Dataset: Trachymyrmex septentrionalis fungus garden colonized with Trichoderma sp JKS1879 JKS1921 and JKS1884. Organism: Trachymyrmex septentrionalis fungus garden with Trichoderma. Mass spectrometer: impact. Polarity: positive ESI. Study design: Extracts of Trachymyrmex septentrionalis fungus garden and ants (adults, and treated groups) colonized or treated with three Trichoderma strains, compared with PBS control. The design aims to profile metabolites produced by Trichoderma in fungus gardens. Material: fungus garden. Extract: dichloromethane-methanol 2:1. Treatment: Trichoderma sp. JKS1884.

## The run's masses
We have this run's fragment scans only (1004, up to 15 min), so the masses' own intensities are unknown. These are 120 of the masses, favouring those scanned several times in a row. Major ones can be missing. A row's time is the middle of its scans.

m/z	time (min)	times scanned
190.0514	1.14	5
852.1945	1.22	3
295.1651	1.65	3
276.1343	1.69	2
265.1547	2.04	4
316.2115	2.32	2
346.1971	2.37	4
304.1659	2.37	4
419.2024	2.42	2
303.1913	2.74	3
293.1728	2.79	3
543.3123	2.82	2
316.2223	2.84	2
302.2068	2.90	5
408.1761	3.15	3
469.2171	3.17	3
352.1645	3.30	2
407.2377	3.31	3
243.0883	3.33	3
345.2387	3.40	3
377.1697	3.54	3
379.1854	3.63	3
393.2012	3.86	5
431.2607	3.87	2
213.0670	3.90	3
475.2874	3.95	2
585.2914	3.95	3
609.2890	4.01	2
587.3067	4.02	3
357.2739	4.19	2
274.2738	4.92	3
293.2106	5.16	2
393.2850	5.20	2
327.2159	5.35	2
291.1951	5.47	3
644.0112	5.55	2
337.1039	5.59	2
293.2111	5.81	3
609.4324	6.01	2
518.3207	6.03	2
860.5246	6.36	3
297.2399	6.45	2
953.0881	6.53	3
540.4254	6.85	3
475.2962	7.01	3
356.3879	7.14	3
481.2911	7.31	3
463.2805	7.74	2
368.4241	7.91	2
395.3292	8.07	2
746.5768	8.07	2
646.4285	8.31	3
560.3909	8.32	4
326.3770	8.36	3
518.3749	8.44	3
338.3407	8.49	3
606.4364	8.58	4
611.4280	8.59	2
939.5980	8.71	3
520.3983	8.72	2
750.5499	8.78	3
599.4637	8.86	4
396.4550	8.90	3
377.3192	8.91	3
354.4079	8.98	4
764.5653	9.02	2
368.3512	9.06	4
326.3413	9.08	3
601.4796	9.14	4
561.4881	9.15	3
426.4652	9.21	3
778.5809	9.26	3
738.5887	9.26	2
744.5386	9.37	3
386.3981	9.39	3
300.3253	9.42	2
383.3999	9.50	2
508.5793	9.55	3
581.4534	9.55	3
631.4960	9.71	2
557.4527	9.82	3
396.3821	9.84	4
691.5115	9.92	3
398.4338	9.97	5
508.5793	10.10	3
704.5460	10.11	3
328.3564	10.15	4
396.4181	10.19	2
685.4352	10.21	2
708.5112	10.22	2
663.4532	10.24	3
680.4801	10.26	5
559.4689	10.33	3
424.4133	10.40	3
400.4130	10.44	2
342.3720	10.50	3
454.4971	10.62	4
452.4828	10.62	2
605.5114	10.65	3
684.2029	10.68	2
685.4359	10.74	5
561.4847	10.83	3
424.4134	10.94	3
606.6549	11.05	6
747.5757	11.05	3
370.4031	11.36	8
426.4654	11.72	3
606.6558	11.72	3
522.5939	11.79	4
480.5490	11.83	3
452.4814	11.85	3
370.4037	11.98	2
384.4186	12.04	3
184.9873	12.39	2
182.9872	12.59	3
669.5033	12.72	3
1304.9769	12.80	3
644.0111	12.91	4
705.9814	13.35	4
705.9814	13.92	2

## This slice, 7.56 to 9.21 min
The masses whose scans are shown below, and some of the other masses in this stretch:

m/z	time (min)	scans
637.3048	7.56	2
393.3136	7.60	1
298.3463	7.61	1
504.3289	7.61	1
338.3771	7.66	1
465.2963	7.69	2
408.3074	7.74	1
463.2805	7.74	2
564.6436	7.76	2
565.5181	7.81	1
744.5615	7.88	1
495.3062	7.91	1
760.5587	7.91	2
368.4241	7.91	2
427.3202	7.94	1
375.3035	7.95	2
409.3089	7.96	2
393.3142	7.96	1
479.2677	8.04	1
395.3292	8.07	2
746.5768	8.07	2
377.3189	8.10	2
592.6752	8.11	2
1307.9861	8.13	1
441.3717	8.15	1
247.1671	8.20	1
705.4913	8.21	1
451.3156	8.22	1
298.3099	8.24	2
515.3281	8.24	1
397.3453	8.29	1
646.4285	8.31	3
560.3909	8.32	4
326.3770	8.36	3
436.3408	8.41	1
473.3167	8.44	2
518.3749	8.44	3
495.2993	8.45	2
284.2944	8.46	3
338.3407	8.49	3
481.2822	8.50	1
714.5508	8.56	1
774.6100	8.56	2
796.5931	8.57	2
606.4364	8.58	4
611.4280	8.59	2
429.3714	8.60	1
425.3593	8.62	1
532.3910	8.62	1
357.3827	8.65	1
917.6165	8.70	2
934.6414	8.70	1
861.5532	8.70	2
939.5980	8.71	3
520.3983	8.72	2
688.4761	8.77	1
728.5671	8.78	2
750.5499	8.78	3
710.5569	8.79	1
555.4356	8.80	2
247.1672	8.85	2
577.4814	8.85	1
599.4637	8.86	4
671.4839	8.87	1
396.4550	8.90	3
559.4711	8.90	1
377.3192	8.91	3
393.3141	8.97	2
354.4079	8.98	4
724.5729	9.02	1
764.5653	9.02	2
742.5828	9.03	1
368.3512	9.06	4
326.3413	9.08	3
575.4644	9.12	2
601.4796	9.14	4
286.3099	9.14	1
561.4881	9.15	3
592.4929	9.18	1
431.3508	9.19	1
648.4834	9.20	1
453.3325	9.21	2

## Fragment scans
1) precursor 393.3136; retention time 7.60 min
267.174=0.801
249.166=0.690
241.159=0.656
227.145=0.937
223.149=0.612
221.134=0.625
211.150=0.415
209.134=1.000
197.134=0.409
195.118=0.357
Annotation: Tentative composition C28H41O+.
Peaks:
m/z 195.118 C15H15+
m/z 197.134 C15H17+
m/z 209.134 C16H17+
m/z 211.150 C16H19+
m/z 221.134 C17H17+
m/z 223.149 C17H19+
m/z 227.145 C16H19O+
m/z 241.159 C17H21O+
m/z 249.166 C19H21+
m/z 267.174 C19H23O+

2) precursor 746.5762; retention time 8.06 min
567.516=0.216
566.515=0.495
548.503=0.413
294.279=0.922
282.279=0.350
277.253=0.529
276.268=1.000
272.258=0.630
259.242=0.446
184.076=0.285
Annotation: Ion formula C41H80NO10+; adduct and structure open.
Peaks:
m/z 184.076 C12H10NO+
m/z 259.242 C19H31+
m/z 272.258 C16H34NO2+
m/z 277.253 C19H33O+
m/z 282.279 C18H36NO+
m/z 294.279 C19H36NO+
m/z 548.503 C35H66NO3+
m/z 566.515 C35H68NO4+

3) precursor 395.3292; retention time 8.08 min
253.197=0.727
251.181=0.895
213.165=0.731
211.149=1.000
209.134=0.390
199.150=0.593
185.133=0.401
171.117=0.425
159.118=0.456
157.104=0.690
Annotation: Ion formula C28H43O+; adduct and structure open.
Peaks:
m/z 159.118 C12H15+
m/z 171.117 C13H15+
m/z 185.133 C14H17+
m/z 199.150 C15H19+
m/z 209.134 C16H17+
m/z 211.149 C16H19+
m/z 213.165 C16H21+
m/z 251.181 C19H23+
m/z 253.197 C19H25+
Chance of each structure:
0.22 Cerevisterol, CC(C)C(C)C=CC(C)C1CCC2C3=CC(O)C4(O)CC(O)CCC4(C)C3CCC21C as [M+H-2H2O]+
0.14 ergosta-5,7,22,24(28)-tetraen-3beta-ol, C=C(C=CC(C)C1CCC2C3=CC=C4CC(O)CCC4(C)C3CCC21C)C(C)C as [M+H]+
0.06 2beta,3beta,12alpha-trihydroxyergosta-7,22-diene, CC(C)C(C)C=CC(C)C1CCC2C3=CCC4CC(O)C(O)CC4(C)C3CC(O)C21C as [M+H-2H2O]+
0.58 something else

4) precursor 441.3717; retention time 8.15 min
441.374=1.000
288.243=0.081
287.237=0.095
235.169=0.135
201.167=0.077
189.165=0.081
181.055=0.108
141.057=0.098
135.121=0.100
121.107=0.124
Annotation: Ion formula C30H49O2+; adduct and structure open.

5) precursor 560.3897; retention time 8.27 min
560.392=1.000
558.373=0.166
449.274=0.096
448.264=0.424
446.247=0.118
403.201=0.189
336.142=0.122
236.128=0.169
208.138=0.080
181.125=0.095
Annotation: Tentative composition C31H55NNaO6+. This scan alone may not settle the call.

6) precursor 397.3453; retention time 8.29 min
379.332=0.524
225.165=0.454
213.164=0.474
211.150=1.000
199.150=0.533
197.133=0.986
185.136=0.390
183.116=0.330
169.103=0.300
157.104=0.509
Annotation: Ion formula C28H45O+; adduct and structure open.
Peaks:
m/z 169.103 C13H13+
m/z 197.133 C15H17+
m/z 199.150 C15H19+
m/z 211.150 C16H19+
m/z 213.164 C16H21+
m/z 225.165 C17H21+

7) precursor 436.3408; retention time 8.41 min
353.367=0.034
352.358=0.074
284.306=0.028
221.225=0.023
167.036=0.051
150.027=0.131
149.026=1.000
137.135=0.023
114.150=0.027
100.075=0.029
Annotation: Likely formula C26H42O4 ([M+NH4]+, ion C26H46NO4+).

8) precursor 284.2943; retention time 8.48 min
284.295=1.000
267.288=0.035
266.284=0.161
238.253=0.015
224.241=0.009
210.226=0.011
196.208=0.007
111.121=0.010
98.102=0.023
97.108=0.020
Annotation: Likely formula C18H37NO ([M+H]+, ion C18H38NO+).
Peaks:
m/z 196.208 C13H26N+ loss of C5H12O
m/z 238.253 C16H32N+ loss of C2H6O
m/z 266.284 C18H36N+ loss of H2O
m/z 284.295 precursor
Chance of each structure for C18H37NO [M+H]+:
0.32 N-octadecylidenehydroxylamine, CCCCCCCCCCCCCCCCCC=NO
0.13 N-octadecan-2-ylidenehydroxylamine, CCCCCCCCCCCCCCCCC(C)=NO
0.55 something else

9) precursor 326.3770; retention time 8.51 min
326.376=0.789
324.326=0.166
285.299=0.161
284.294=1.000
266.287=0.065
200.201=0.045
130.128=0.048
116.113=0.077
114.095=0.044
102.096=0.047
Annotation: Tentative composition C22H48N+. This scan alone may not settle the call.

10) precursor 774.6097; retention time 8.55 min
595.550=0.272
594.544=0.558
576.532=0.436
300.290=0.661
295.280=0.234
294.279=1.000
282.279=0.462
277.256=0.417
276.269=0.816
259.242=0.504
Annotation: Likely the lipid HexCer 37:1;O4 (C43H83NO10, [M+H]+).
Peaks:
m/z 259.242 C19H31+
m/z 276.269 C19H34N+
m/z 277.256 C19H33O+
m/z 282.279 C18H36NO+
m/z 294.279 C19H36NO+
m/z 300.290 C18H38NO2+
m/z 576.532 C41H68O+•
m/z 594.544 C37H72NO4+

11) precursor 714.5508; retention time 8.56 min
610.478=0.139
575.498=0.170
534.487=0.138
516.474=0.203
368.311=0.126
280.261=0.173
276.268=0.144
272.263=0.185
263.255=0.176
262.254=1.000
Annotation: Likely the lipid HexCer 34:2;O3 (C40H75NO9, [M+H]+).
Peaks:
m/z 262.254 C18H32N+
m/z 368.311 C26H40O+•
m/z 534.487 C34H64NO3+
m/z 575.498 C36H65NO4+•

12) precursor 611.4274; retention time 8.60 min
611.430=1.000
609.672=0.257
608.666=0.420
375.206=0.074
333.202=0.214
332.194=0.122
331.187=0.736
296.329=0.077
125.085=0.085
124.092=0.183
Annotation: Tentative composition C36H60NaO6+.

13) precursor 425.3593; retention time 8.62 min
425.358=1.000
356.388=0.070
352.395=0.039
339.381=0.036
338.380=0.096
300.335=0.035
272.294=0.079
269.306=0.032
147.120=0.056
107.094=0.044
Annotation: Unassigned.

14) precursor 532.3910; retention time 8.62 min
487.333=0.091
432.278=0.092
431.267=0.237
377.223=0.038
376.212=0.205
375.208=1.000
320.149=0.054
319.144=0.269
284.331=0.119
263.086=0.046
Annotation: Ion formula C32H55NO3P+; adduct and structure open.
Peaks:
m/z 284.331 C19H42N+
m/z 375.208 C22H32O3P+
m/z 487.333 C30H48O3P+ loss of C2H7N

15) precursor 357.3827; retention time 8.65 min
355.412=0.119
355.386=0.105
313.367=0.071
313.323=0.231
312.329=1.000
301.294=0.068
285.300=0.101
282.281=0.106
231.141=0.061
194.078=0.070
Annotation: Losses from the precursor: C2H7N to 312.329. Ranked ion formulas (unconfirmed): C22H49N2O+ 0.11.

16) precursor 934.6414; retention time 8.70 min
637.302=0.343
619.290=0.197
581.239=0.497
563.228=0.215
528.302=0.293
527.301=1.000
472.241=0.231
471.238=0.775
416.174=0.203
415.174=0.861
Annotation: Tentative composition C56H88NO10+. Another ion of the same compound would help confirm this.
Peaks:
m/z 415.174 C30H23O2+
m/z 471.238 C27H35O7+
m/z 527.301 C31H43O7+
m/z 581.239 C32H37O10+
m/z 637.302 C36H45O10+

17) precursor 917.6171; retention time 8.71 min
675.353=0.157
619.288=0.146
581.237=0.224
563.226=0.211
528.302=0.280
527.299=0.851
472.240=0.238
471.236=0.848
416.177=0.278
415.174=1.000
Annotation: Tentatively CC(C)(C)c1cc(CCC(=O)OCC(CO)(COC(=O)CCc2cc(C(C)(C)C)c(O)c(C(C)(C)C)c2)COC(=O)CCc2cc(C(C)(C)C)c(O)c(C(C)(C)C)c2)cc(C(C)(C)C)c1O (C56H84O10, [M+H]+). This scan alone may not settle the call.
Peaks:
m/z 415.174 C30H23O2+
m/z 471.236 C34H31O2+
m/z 563.226 C32H35O9+
m/z 581.237 C32H37O10+
m/z 675.353 C40H51O9+
Chance of each structure for C56H84O10 [M+H]+:
0.66 CC(C)(C)c1cc(CCC(=O)OCC(CO)(COC(=O)CCc2cc(C(C)(C)C)c(O)c(C(C)(C)C)c2)COC(=O)CCc2cc(C(C)(C)C)c(O)c(C(C)(C)C)c2)cc(C(C)(C)C)c1O
0.34 something else

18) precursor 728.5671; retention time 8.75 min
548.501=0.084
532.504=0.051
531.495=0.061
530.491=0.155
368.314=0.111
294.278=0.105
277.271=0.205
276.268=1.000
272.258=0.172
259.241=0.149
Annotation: Lipid HexCer 35:2;O3 (C41H77NO9, [M+H]+); chains and positions are not fixed.
Peaks:
m/z 272.258 C16H34NO2+
m/z 276.268 C19H34N+

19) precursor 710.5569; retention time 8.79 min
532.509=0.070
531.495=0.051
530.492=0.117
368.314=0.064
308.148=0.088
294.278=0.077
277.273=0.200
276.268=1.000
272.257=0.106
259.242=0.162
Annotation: Appears at about the same time as scan 18, and together they fit one molecule, C41H77NO9, as [M+H]+ there and [M+H-H2O]+ here. That would make the ion C41H76NO8+.
Peaks:
m/z 259.242 C19H31+
m/z 276.268 C19H34N+
m/z 532.509 C35H66NO2+

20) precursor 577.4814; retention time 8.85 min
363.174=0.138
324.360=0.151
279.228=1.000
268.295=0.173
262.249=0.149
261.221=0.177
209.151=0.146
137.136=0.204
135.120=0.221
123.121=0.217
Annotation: Tentative composition C36H65O5+. Much of the strong signal is not assigned to this ion.

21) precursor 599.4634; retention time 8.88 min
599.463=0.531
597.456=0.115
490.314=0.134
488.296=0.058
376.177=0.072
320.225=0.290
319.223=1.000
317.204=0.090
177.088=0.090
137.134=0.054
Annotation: Tentative composition C36H64NaO5+. This scan alone may not settle the call.

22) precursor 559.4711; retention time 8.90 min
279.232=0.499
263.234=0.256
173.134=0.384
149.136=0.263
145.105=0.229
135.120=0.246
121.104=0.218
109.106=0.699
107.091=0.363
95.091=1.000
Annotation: Tentative composition C36H63O4+. Another ion of the same compound would help confirm this. Much of the strong signal is not assigned to this ion.

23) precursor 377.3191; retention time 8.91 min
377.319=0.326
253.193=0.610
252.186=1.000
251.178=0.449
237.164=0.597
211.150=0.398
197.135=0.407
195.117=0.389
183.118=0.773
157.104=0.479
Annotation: Tentative composition C28H41+.

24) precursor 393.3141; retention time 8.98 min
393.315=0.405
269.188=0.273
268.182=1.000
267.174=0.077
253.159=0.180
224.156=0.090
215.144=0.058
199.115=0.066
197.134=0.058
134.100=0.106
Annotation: Tentative composition C28H41O+. This scan alone may not settle the call.
Peaks:
m/z 197.134 C15H17+
m/z 215.144 C15H19O+
m/z 253.159 C18H21O+
m/z 267.174 C19H23O+
m/z 268.182 C19H24O+•
m/z 393.315 precursor
Chance of each structure:
0.18 Ergosta-4,6,8(14),22-tetraen-3-one, CC(C)C(C)C=CC(C)C1CCC2=C3C=CC4=CC(=O)CCC4(C)C3CCC21C as [M+H]+
0.15 Ergosterol peroxide, CC(C)C(C)C=CC(C)C1CCC2C1(C)CCC1C23C=CC2(CC(O)CCC12C)OO3 as [M+H-2H2O]+
0.67 something else

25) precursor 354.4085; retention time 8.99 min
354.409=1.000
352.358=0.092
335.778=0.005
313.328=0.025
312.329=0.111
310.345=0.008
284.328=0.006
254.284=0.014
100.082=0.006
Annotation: Tentative composition C24H52N+. This scan alone may not settle the call.

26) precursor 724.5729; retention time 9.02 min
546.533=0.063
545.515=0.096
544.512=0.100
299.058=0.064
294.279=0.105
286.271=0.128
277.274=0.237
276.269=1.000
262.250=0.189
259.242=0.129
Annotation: Likely formula C42H77NO8 ([M+H]+, ion C42H78NO8+).
Peaks:
m/z 259.242 C19H31+
m/z 276.269 C19H34N+
m/z 294.279 C19H36NO+
m/z 544.512 C36H66NO2+

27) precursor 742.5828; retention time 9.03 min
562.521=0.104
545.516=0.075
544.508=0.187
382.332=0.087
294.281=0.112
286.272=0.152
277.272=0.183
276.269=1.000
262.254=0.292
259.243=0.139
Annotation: Lipid HexCer 36:2;O3 (C42H79NO9, [M+H]+); chains and positions are not fixed.
Peaks:
m/z 259.243 C19H31+
m/z 262.254 C18H32N+
m/z 276.269 C19H34N+
m/z 294.281 C19H36NO+
m/z 382.332 C23H44NO3+
m/z 545.516 C33H69O5+
m/z 562.521 C36H68NO3+

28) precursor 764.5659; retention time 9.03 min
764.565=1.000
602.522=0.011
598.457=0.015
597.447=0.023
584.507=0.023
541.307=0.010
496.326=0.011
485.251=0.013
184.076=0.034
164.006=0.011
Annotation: Elutes with scan 27, and together they fit one molecule, C42H79NO9, as [M+H]+ there and [M+Na]+ here. Going by this scan only: Losses from the precursor: C6H10O5 to 602.522, C6H12O6 to 584.507.

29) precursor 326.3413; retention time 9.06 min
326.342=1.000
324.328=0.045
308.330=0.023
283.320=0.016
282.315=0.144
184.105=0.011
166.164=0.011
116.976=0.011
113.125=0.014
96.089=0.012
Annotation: Tentative composition C21H44NO+. This scan alone may not settle the call.
Peaks:
m/z 282.315 C19H40N+ loss of C2H4O
m/z 326.342 precursor

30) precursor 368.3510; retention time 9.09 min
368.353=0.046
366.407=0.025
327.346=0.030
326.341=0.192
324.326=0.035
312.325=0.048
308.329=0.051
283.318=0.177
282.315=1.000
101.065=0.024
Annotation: Ion formula C23H46NO2+; adduct and structure open.
Peaks:
m/z 282.315 C19H40N+ loss of C4H6O2
m/z 326.341 C21H44NO+ loss of C2H2O
m/z 368.353 precursor

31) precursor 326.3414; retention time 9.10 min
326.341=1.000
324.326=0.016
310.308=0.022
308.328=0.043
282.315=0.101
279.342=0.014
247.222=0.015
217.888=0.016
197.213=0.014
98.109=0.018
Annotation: Tentative composition C21H44NO+.

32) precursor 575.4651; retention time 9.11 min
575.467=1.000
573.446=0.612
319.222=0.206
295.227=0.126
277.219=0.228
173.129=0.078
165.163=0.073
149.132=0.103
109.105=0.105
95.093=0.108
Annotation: Tentative composition C36H63O5+.

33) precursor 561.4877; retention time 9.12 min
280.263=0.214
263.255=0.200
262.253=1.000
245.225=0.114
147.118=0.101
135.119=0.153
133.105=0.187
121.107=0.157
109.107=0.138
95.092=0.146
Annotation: Tentative composition C36H65O4+. This spectrum alone may not be enough to confirm it. Much of the strong signal is not assigned to this ion.

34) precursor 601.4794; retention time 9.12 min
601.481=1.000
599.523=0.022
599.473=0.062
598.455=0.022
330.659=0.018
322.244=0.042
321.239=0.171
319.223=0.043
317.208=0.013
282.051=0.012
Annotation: Tentative composition C36H66NaO5+. This scan alone may not settle the call.

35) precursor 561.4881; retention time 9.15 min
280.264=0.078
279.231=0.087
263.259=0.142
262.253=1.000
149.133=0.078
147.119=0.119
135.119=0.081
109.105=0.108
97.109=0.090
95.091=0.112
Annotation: Tentative composition C36H65O4+. This spectrum alone may not be enough to confirm it. Much of the strong signal is not assigned to this ion.

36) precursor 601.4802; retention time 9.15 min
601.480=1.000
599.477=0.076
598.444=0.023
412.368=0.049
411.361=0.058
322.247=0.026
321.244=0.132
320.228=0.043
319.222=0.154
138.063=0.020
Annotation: Tentative composition C36H66NaO5+. This scan alone may not settle the call.

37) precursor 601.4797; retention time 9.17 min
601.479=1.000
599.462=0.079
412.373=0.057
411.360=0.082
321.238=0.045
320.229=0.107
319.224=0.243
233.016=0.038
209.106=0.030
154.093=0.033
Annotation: Tentative composition C36H66NaO5+. This scan alone may not settle the call.

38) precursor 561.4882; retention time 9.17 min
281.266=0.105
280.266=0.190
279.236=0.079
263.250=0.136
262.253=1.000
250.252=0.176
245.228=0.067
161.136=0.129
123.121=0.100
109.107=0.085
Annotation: Not annotated.

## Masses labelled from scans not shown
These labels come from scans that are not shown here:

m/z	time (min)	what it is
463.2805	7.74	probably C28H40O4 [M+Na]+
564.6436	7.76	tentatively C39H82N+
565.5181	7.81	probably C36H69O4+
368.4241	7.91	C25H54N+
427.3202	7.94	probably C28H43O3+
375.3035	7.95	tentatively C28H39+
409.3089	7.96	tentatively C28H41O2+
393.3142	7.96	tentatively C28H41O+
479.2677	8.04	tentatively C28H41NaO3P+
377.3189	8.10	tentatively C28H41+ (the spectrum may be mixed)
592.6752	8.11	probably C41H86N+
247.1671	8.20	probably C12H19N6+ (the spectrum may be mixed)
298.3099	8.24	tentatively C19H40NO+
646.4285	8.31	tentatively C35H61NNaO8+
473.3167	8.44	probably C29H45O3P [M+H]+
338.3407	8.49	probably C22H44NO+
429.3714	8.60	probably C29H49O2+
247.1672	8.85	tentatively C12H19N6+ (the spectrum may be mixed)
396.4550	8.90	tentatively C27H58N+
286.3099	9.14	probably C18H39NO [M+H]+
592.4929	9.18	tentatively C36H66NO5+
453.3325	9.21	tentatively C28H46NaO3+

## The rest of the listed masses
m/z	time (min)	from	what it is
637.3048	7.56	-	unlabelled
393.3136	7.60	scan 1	tentatively C28H41O+
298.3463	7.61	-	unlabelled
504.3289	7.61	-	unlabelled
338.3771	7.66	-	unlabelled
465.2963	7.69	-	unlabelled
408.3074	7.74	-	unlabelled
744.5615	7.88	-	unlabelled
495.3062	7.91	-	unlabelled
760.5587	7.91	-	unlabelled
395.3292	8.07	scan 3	C28H43O+
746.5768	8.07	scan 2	C41H80NO10+
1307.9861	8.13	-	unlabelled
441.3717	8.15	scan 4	probably C30H49O2+
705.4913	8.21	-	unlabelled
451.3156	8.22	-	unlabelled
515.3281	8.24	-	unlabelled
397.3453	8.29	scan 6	C28H45O+
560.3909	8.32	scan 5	tentatively C31H55NNaO6+
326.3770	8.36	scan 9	tentatively C22H48N+
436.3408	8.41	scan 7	probably C26H42O4 [M+NH4]+
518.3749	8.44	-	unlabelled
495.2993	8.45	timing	probably [M+Na]+ of the molecule that gives 473.3167 (C29H45O3P)
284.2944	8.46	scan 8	probably C18H37NO [M+H]+
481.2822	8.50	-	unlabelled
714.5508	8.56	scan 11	likely HexCer 34:2;O3, C40H75NO9 [M+H]+
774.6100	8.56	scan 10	likely HexCer 37:1;O4, C43H83NO10 [M+H]+
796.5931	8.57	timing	probably [M+Na]+ of the molecule that gives 774.6100 (likely HexCer 37:1;O4)
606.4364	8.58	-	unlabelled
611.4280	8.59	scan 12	tentatively C36H60NaO6+
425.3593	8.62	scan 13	unlabelled
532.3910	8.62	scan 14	C32H55NO3P+
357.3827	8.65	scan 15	unlabelled
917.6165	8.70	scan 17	tentatively CC(C)(C)c1cc(CCC(=O)OCC(CO)(COC(=O)CCc2cc(C(C)(C)C)c(O)c(C(C)(C)C)c2)COC(=O)CCc2cc(C(C)(C)C)c(O)c(C(C)(C)C)c2)cc(C(C)(C)C)c1O, C56H84O10 [M+H]+, usually a lab contaminant
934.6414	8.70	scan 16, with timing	probably [M+NH4]+ of the molecule that gives 917.6165 (C56H84O10), usually a lab contaminant
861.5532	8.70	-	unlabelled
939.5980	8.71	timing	probably [M+Na]+ of the molecule that gives 917.6165 (C56H84O10), usually a lab contaminant
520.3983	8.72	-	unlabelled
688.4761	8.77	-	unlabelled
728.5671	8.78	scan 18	HexCer 35:2;O3, C41H77NO9 [M+H]+
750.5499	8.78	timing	probably [M+Na]+ of the molecule that gives 728.5671 (HexCer 35:2;O3)
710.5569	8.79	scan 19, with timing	probably [M+H-H2O]+ of the molecule that gives 728.5671 (HexCer 35:2;O3)
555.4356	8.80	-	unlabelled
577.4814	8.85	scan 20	tentatively C36H65O5+ (the spectrum may be mixed)
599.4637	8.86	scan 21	tentatively C36H64NaO5+
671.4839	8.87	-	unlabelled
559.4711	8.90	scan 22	tentatively C36H63O4+ (the spectrum may be mixed)
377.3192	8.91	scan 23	tentatively C28H41+
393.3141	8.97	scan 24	tentatively C28H41O+
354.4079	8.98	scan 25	tentatively C24H52N+
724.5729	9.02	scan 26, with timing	probably [M+H-H2O]+ of the molecule that gives 742.5828 (HexCer 36:2;O3)
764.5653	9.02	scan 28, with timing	probably [M+Na]+ of the molecule that gives 742.5828 (HexCer 36:2;O3)
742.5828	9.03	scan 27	HexCer 36:2;O3, C42H79NO9 [M+H]+
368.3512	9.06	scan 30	C23H46NO2+
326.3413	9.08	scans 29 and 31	tentatively C21H44NO+
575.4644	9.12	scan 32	tentatively C36H63O5+
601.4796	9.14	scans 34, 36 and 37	tentatively C36H66NaO5+
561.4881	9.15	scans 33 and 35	tentatively C36H65O4+ (the spectrum may be mixed)
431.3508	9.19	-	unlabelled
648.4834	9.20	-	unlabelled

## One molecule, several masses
- At 8.44 min, 2 masses probably come from one molecule, C29H45O3P: 473.3167 [M+H]+ and 495.2993 [M+Na]+.
- At 8.56 min, 2 masses probably come from one molecule, likely HexCer 37:1;O4 (C43H83NO10): 774.6100 [M+H]+ and 796.5931 [M+Na]+.
- At 8.70 min, 3 masses probably come from one molecule, tentatively CC(C)(C)c1cc(CCC(=O)OCC(CO)(COC(=O)CCc2cc(C(C)(C)C)c(O)c(C(C)(C)C)c2)COC(=O)CCc2cc(C(C)(C)C)c(O)c(C(C)(C)C)c2)cc(C(C)(C)C)c1O (C56H84O10), usually a lab contaminant: 917.6165 [M+H]+, 939.5980 [M+Na]+ and 934.6414 [M+NH4]+.
- At 8.78 min, 3 masses probably come from one molecule, HexCer 35:2;O3 (C41H77NO9): 728.5671 [M+H]+, 750.5499 [M+Na]+ and 710.5569 [M+H-H2O]+.
- At 9.03 min, 3 masses probably come from one molecule, HexCer 36:2;O3 (C42H79NO9): 742.5828 [M+H]+, 764.5653 [M+Na]+ and 724.5729 [M+H-H2O]+.